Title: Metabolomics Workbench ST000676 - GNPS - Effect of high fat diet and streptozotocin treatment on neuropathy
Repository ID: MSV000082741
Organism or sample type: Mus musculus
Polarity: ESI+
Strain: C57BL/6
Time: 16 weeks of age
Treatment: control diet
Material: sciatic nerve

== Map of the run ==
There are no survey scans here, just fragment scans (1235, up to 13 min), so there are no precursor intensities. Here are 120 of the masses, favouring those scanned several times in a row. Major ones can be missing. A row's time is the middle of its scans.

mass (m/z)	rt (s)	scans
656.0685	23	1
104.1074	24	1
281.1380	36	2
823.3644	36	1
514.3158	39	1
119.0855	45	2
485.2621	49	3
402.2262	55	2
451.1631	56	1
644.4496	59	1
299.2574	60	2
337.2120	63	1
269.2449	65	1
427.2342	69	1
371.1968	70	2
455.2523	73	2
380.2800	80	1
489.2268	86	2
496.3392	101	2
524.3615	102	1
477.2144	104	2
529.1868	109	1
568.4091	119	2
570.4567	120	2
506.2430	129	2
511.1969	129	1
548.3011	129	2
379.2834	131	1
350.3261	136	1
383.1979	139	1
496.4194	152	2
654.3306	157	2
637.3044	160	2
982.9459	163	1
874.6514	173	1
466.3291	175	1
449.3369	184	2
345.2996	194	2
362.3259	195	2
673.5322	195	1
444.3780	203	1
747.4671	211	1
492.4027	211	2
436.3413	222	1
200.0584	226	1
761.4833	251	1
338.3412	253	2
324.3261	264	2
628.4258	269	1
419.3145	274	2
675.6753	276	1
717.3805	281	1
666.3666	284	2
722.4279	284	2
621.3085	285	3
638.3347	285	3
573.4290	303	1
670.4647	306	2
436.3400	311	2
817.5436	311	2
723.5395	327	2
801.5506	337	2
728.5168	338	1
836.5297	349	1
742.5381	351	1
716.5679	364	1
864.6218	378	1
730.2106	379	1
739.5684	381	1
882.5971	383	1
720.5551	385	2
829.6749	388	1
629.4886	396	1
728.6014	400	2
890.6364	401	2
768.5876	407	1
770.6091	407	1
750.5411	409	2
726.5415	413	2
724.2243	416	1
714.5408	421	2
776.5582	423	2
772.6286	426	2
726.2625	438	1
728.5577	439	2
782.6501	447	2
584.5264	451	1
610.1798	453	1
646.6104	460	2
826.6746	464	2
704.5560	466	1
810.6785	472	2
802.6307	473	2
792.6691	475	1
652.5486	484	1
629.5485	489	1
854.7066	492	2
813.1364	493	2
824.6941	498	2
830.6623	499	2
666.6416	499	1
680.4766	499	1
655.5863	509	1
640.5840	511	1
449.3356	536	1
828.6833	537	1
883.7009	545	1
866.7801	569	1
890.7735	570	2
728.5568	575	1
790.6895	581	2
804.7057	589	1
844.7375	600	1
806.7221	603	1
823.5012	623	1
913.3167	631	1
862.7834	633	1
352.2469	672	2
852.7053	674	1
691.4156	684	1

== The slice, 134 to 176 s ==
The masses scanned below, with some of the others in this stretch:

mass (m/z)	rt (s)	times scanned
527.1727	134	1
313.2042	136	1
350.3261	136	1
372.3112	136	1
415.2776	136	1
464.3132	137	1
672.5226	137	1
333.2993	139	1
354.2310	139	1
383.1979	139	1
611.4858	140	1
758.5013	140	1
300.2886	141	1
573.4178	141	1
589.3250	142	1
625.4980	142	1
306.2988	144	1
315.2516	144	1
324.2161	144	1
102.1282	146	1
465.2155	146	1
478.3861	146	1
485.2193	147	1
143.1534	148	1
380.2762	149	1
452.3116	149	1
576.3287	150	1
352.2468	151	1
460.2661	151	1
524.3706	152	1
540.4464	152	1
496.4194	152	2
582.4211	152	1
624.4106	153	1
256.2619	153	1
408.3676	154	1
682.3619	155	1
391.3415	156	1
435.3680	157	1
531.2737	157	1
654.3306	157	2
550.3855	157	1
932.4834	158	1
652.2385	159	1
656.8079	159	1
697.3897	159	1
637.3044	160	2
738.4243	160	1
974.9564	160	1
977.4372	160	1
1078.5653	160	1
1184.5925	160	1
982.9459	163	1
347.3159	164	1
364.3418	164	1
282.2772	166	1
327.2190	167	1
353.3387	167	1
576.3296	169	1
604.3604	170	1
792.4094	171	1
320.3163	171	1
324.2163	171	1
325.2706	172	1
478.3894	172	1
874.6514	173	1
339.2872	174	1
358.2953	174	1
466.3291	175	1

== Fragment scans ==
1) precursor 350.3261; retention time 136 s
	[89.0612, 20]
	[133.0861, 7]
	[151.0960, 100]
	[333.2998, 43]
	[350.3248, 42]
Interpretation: [M+NH4]+ of C19H40O4; a weak lead is 2-[2-(2-tridecoxyethoxy)ethoxy]ethanol, CCCCCCCCCCCCCOCCOCCOCCO or something close to it. Estimated probability 0.51.
Assigned peaks:
  151.0960 = C6H15O4+
  333.2998 = C19H41O4+ (NH3 lost)
  350.3248 = C19H44NO4+ (precursor)

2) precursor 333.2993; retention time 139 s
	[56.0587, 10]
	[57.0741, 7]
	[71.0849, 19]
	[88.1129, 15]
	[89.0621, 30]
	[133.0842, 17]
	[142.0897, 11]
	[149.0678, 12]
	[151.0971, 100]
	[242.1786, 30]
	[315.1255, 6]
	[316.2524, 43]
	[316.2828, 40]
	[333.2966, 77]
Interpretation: Elutes with scan 1, and the two masses fit one molecule, C19H40O4, as [M+NH4]+ there and [M+H]+ here. The ion is then C19H41O4+.

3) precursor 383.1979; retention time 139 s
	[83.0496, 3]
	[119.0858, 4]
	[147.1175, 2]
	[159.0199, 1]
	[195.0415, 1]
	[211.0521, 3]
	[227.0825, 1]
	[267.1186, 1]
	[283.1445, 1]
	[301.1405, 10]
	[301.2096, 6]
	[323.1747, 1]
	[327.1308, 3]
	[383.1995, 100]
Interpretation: Fragments with one fitting formula: 147.1175 C11H15+, 119.0858 C9H11+, 83.0496 C5H7O+.

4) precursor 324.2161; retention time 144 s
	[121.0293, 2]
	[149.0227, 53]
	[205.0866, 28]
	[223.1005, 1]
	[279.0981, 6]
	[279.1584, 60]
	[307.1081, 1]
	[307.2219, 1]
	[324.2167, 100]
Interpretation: Ion formula C18H30NO4+; adduct and structure open. This scan alone may not settle the call. Estimated probability 0.96.
Assigned peaks:
  149.0227 = C8H5O3+
  279.1584 = C16H23O4+ (C2H7N lost)
  324.2167 = C18H30NO4+ (precursor)

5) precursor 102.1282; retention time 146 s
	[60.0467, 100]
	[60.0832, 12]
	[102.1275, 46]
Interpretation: Best ion formula, uncertain: C6H16N+.

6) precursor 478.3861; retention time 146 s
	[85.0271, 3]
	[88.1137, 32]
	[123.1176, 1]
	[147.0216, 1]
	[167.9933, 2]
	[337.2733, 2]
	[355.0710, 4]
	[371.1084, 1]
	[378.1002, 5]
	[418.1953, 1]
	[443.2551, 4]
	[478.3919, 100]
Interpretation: Ion formula C29H52NO4+; adduct and structure open. This scan alone may not settle the call.

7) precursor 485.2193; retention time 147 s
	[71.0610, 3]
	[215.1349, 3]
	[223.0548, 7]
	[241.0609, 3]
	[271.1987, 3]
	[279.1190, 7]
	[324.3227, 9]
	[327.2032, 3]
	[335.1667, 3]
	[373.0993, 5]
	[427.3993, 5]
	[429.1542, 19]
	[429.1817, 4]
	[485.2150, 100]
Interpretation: Fragments with one fitting formula: 71.0610 C3H7N2+.

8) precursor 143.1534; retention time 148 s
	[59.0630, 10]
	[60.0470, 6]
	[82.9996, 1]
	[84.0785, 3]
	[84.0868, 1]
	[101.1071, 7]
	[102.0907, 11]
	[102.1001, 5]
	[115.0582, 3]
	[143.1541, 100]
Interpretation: Best ion formula, uncertain: C8H19N2+. This spectrum alone may not be enough to confirm it.

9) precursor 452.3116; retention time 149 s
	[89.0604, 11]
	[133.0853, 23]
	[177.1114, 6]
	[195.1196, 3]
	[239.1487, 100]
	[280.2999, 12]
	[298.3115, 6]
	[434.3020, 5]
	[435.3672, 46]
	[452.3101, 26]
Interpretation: Best ion formula, uncertain: C22H47NO6P+. This scan alone may not settle the call.

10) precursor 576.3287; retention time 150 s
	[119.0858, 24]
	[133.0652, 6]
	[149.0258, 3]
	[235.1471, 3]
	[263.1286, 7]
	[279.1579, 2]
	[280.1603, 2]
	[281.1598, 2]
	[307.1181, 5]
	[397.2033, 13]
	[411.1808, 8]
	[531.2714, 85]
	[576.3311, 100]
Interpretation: Losses from the precursor: C2H7N to 531.2714. Fragments with one fitting formula: 119.0858 C9H11+. Ranked ion formulas (unconfirmed): C33H47NNaO6+ 0.09.

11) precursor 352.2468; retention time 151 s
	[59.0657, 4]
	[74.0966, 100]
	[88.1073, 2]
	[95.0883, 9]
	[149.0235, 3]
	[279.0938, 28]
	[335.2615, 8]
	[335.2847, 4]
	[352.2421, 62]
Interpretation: Fragments with one fitting formula: 74.0966 C4H12N+. Ranked ion formulas (unconfirmed): C20H34NO4+ 0.38.

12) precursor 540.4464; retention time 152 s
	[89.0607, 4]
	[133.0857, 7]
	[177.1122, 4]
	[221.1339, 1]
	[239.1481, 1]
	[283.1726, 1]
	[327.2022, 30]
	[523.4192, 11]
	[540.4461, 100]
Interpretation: Ion C28H62NO8+, likely [M+NH4]+ of C28H58O8; structure open. Estimated probability 0.87.
Ranked candidates for C28H58O8 [M+NH4]+:
  CCCCCCCCCCCCCCOCCOCCOCCOCCOCCOCCOCCO 0.26
  CCCCCCCCCCCCC(C)OCCOCCOCCOCCOCCOCCOCCO (in silico) 0.06
  something else 0.68
Assigned peaks:
  239.1481 = C10H23O6+
  327.2022 = C14H31O8+
  523.4192 = C28H59O8+ (NH3 lost)
  540.4461 = C28H62NO8+ (precursor)

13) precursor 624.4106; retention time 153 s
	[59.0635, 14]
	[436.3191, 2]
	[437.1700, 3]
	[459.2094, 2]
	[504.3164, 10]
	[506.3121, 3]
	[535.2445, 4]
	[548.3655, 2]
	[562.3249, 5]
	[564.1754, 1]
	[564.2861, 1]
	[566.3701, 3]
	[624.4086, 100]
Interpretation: Best ion formula, uncertain: C31H61NO9P+. What was isolated is the M+2 isotope of that ion.

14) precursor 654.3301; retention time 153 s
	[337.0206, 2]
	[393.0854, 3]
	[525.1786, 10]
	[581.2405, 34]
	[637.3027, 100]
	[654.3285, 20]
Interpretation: [M+NH4]+ of C33H50O8P2; best candidate, uncertain: CC(C)(C)c1ccc(OP2(=O)OCC3(CO2)COP(=O)(Oc2ccc(C(C)(C)C)cc2C(C)(C)C)OC3)c(C(C)(C)C)c1. Estimated probability 0.63.
Ranked candidates for C33H50O8P2 [M+NH4]+:
  CC(C)(C)c1ccc(OP2(=O)OCC3(CO2)COP(=O)(Oc2ccc(C(C)(C)C)cc2C(C)(C)C)OC3)c(C(C)(C)C)c1 0.63
  something else 0.37
Assigned peaks:
  525.1786 = C25H35O8P2+
  581.2405 = C29H43O8P2+ (C4H11N lost)
  637.3027 = C33H51O8P2+ (NH3 lost)
  654.3285 = C33H54NO8P2+ (precursor)

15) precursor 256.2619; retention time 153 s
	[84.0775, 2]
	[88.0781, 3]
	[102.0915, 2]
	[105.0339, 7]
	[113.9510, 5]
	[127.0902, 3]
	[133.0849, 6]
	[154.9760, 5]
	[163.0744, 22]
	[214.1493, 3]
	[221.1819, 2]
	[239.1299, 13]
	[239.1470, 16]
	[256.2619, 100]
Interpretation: Fragments with one fitting formula: 102.0915 C5H12NO+.

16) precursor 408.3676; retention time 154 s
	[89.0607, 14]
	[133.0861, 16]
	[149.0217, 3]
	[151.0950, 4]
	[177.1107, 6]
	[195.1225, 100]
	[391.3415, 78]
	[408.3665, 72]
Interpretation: [M+NH4]+ of C22H46O5; a weak lead is 2-[2-[2-(2-tetradecoxyethoxy)ethoxy]ethoxy]ethanol, CCCCCCCCCCCCCCOCCOCCOCCOCCO or something close to it. Estimated probability 0.51.
Assigned peaks:
  195.1225 = C8H19O5+
  391.3415 = C22H47O5+ (NH3 lost)
  408.3665 = C22H50NO5+ (precursor)

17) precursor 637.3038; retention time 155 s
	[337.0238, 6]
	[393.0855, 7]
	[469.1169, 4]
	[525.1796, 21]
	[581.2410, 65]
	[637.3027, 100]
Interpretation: Elutes with scan 14, and the two masses fit one molecule, C33H50O8P2, as [M+NH4]+ there and [M+H]+ here. So this ion is probably C33H51O8P2+.
Assigned peaks:
  337.0238 = C11H15O8P2+
  393.0855 = C15H23O8P2+
  469.1169 = C21H27O8P2+
  525.1796 = C25H35O8P2+
  581.2410 = C29H43O8P2+ (C4H8 lost)
  637.3027 = C33H51O8P2+ (precursor)

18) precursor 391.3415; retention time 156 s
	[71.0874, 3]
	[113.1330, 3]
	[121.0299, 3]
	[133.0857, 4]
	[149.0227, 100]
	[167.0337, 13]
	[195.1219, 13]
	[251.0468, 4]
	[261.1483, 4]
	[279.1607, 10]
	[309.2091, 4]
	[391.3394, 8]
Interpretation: Appears at about the same time as scan 16, and the two masses fit one molecule, C22H46O5, as [M+NH4]+ there and [M+H]+ here. The ion is then C22H47O5+.

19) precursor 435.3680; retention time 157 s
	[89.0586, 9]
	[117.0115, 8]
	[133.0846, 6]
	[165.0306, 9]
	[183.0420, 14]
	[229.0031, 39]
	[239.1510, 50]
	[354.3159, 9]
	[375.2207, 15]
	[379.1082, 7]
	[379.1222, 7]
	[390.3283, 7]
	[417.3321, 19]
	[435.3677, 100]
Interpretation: Best ion formula, uncertain: C24H51O6+. This scan alone may not settle the call.

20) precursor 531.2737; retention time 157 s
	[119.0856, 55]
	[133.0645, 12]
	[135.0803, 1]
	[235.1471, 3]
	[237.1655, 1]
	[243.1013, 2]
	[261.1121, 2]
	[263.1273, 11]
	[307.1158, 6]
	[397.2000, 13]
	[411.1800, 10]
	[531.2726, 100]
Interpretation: Best ion formula, uncertain: C33H39O6+. This ion alone may not settle the call. Estimated probability 0.74.
Assigned peaks:
  119.0856 = C9H11+
  133.0645 = C9H9O+
  235.1471 = C18H19+
  243.1013 = C15H15O3+
  263.1273 = C15H19O4+
  307.1158 = C16H19O6+
  397.2000 = C24H29O5+
  411.1800 = C24H27O6+
  531.2726 = C33H39O6+ (precursor)

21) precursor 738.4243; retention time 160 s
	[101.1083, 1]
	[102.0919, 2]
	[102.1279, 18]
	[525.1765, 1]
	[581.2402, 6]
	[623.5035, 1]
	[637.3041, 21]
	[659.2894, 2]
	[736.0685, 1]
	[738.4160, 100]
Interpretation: Fragments with one fitting formula: 102.1279 C6H16N+, 102.0919 C5H12NO+.

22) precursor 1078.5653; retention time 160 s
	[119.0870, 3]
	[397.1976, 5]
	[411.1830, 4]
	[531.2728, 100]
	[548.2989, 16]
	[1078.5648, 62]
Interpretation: Best ion formula, uncertain: C66H80NO12+. This ion alone may not settle the call. Much of the strong signal is not assigned to this ion.

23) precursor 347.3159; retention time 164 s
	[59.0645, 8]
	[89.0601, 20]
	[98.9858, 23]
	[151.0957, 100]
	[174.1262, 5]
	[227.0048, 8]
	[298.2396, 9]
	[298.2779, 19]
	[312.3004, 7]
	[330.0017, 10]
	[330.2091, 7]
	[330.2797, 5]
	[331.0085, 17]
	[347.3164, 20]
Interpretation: [M+H]+ of C20H42O4; a weak lead is 2-[2-(2-tetradecoxyethoxy)ethoxy]ethanol, CCCCCCCCCCCCCCOCCOCCOCCO or something close to it. Estimated probability 0.61.
Assigned peaks:
  151.0957 = C6H15O4+
  347.3164 = C20H43O4+ (precursor)

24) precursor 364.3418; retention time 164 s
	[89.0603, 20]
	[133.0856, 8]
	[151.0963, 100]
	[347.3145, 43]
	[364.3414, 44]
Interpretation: Appears at about the same time as scan 23, and together they fit one molecule, C20H42O4, as [M+H]+ there and [M+NH4]+ here. Likely 2-[2-(2-tetradecoxyethoxy)ethoxy]ethanol, CCCCCCCCCCCCCCOCCOCCOCCO or a close isomer (C20H42O4, [M+NH4]+). Estimated probability 0.72.
Assigned peaks:
  151.0963 = C6H15O4+
  347.3145 = C20H43O4+ (NH3 lost)
  364.3414 = C20H46NO4+ (precursor)

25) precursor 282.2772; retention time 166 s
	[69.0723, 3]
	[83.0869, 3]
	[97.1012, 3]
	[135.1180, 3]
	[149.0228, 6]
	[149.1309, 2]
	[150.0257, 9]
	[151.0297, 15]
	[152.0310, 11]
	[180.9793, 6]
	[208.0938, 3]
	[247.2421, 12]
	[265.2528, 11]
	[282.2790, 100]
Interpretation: Best ion formula, uncertain: C18H36NO+.

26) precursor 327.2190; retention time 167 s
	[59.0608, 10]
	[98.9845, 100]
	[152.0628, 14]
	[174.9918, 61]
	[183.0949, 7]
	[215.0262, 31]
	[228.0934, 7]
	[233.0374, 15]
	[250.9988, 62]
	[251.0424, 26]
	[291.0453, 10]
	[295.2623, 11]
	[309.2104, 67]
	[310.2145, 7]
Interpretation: Losses from the precursor: H2O to 309.2104. Fragments with one fitting formula: 59.0608 C2H7N2+.

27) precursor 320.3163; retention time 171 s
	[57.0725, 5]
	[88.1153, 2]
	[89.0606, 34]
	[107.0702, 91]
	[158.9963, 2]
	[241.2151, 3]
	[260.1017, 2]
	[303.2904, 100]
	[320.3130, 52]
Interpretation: Losses from the precursor: NH3 to 303.2904. Fragments with one fitting formula: 107.0702 C4H11O3+.

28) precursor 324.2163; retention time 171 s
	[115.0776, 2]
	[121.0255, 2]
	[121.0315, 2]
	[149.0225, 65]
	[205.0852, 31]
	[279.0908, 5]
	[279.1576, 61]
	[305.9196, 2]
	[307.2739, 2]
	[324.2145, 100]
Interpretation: Ranked ion formulas (unconfirmed): C18H30NO4+ 0.71. If right, neutral C18H29NO4, [M+H]+. Assuming C18H30NO4+: assigned product ions: 279.1576 C16H23O4+, 149.0225 C8H5O3+.

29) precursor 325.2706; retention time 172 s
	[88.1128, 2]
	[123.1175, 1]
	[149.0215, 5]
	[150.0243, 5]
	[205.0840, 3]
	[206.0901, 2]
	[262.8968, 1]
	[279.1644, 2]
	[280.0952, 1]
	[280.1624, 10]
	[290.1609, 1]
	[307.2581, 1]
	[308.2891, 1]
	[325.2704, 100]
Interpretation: Fragments with one fitting formula: 123.1175 C9H15+, 88.1128 C5H14N+.

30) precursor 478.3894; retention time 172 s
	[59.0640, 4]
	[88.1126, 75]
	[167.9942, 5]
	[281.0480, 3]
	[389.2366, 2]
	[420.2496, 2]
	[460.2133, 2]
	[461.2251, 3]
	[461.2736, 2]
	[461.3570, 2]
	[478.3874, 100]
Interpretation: Ion formula C29H52NO4+; adduct and structure open. This scan alone may not settle the call. Estimated probability 0.95.
Assigned peaks:
  88.1126 = C5H14N+
  478.3874 = C29H52NO4+ (precursor)

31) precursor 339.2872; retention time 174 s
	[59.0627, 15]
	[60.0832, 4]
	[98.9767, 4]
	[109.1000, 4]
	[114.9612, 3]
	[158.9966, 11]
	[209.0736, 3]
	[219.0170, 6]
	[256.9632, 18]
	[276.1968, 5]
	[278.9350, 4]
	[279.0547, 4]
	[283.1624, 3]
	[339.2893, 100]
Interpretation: Best ion formula, uncertain: C21H39O3+. This scan alone may not settle the call.

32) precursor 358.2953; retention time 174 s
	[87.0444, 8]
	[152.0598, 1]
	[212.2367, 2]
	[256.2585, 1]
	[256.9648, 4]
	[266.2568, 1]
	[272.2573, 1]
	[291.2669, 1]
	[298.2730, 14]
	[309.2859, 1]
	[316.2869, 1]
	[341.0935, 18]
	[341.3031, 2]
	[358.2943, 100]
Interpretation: Best ion formula, uncertain: C20H40NO4+.

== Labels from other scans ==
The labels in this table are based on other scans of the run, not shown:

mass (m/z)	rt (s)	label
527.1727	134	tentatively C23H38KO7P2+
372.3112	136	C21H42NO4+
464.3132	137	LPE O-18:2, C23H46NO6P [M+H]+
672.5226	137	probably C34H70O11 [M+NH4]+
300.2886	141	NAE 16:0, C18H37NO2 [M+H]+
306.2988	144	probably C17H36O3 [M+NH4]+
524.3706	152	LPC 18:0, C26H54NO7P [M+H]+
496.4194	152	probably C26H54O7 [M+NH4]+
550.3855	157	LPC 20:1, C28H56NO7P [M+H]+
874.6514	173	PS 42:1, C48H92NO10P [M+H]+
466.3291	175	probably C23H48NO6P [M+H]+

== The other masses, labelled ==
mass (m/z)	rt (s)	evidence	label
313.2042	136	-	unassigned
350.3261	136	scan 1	tentatively 2-[2-(2-tridecoxyethoxy)ethoxy]ethanol or an isomer, C19H40O4 [M+NH4]+, usually a lab contaminant
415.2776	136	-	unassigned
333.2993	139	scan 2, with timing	probably [M+H]+ of the molecule that gives 350.3261 (tentatively 2-[2-(2-tridecoxyethoxy)ethoxy]ethanol or an isomer), usually a lab contaminant
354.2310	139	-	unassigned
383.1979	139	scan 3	unassigned
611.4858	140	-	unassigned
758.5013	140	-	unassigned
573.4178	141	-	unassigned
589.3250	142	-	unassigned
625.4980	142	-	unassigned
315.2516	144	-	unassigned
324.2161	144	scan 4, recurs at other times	probably C18H30NO4+ (perhaps background, or a peak's tail)
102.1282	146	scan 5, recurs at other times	tentatively C6H16N+ (perhaps background, or a peak's tail)
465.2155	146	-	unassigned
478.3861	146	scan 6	probably C29H52NO4+
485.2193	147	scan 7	unassigned
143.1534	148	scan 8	tentatively C8H19N2+
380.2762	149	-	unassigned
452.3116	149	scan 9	tentatively C22H47NO6P+
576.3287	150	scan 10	unassigned
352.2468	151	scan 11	unassigned
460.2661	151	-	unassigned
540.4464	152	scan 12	probably C28H58O8 [M+NH4]+
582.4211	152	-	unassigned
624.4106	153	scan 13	perhaps an isotope peak of C31H61NO9P+
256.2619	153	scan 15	unassigned
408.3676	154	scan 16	tentatively 2-[2-[2-(2-tetradecoxyethoxy)ethoxy]ethoxy]ethanol or an isomer, C22H46O5 [M+NH4]+, usually a lab contaminant
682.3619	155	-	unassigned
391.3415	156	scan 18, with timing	probably [M+H]+ of the molecule that gives 408.3676 (C22H46O5), usually a lab contaminant
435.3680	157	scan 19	tentatively C24H51O6+
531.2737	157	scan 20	tentatively C33H39O6+
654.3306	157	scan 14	tentatively CC(C)(C)c1ccc(OP2(=O)OCC3(CO2)COP(=O)(Oc2ccc(C(C)(C)C)cc2C(C)(C)C)OC3)c(C(C)(C)C)c1, C33H50O8P2 [M+NH4]+, usually a lab contaminant
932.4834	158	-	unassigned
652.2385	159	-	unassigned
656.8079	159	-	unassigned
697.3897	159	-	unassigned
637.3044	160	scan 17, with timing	probably [M+H]+ of the molecule that gives 654.3306 (C33H50O8P2), usually a lab contaminant
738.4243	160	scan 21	unassigned
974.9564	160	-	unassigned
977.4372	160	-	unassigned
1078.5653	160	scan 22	tentatively C66H80NO12+ (the spectrum may be mixed)
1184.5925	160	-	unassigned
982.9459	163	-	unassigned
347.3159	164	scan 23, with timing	probably [M+H]+ of the molecule that gives 364.3418 (likely 2-[2-(2-tetradecoxyethoxy)ethoxy]ethanol or an isomer), usually a lab contaminant
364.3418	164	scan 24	likely 2-[2-(2-tetradecoxyethoxy)ethoxy]ethanol or an isomer, C20H42O4 [M+NH4]+, usually a lab contaminant
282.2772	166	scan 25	tentatively C18H36NO+
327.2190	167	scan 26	unassigned
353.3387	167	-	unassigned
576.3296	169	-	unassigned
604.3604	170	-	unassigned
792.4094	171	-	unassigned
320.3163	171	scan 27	unassigned
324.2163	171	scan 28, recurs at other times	unassigned (perhaps background, or a peak's tail)
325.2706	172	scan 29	unassigned
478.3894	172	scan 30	probably C29H52NO4+
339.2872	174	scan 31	tentatively C21H39O3+
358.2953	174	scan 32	tentatively C20H40NO4+

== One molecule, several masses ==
- At 136 s, 2 masses probably come from one molecule, tentatively 2-[2-(2-tridecoxyethoxy)ethoxy]ethanol or an isomer (C19H40O4), usually a lab contaminant: 350.3261 [M+NH4]+ and 333.2993 [M+H]+.
- At 154 s, 2 masses probably come from one molecule, tentatively 2-[2-[2-(2-tetradecoxyethoxy)ethoxy]ethoxy]ethanol or an isomer (C22H46O5), usually a lab contaminant: 408.3676 [M+NH4]+ and 391.3415 [M+H]+.
- At 157 s, 2 masses probably come from one molecule, tentatively CC(C)(C)c1ccc(OP2(=O)OCC3(CO2)COP(=O)(Oc2ccc(C(C)(C)C)cc2C(C)(C)C)OC3)c(C(C)(C)C)c1 (C33H50O8P2), usually a lab contaminant: 654.3306 [M+NH4]+ and 637.3044 [M+H]+.
- At 164 s, 2 masses probably come from one molecule, likely 2-[2-(2-tetradecoxyethoxy)ethoxy]ethanol or an isomer (C20H42O4), usually a lab contaminant: 364.3418 [M+NH4]+ and 347.3159 [M+H]+.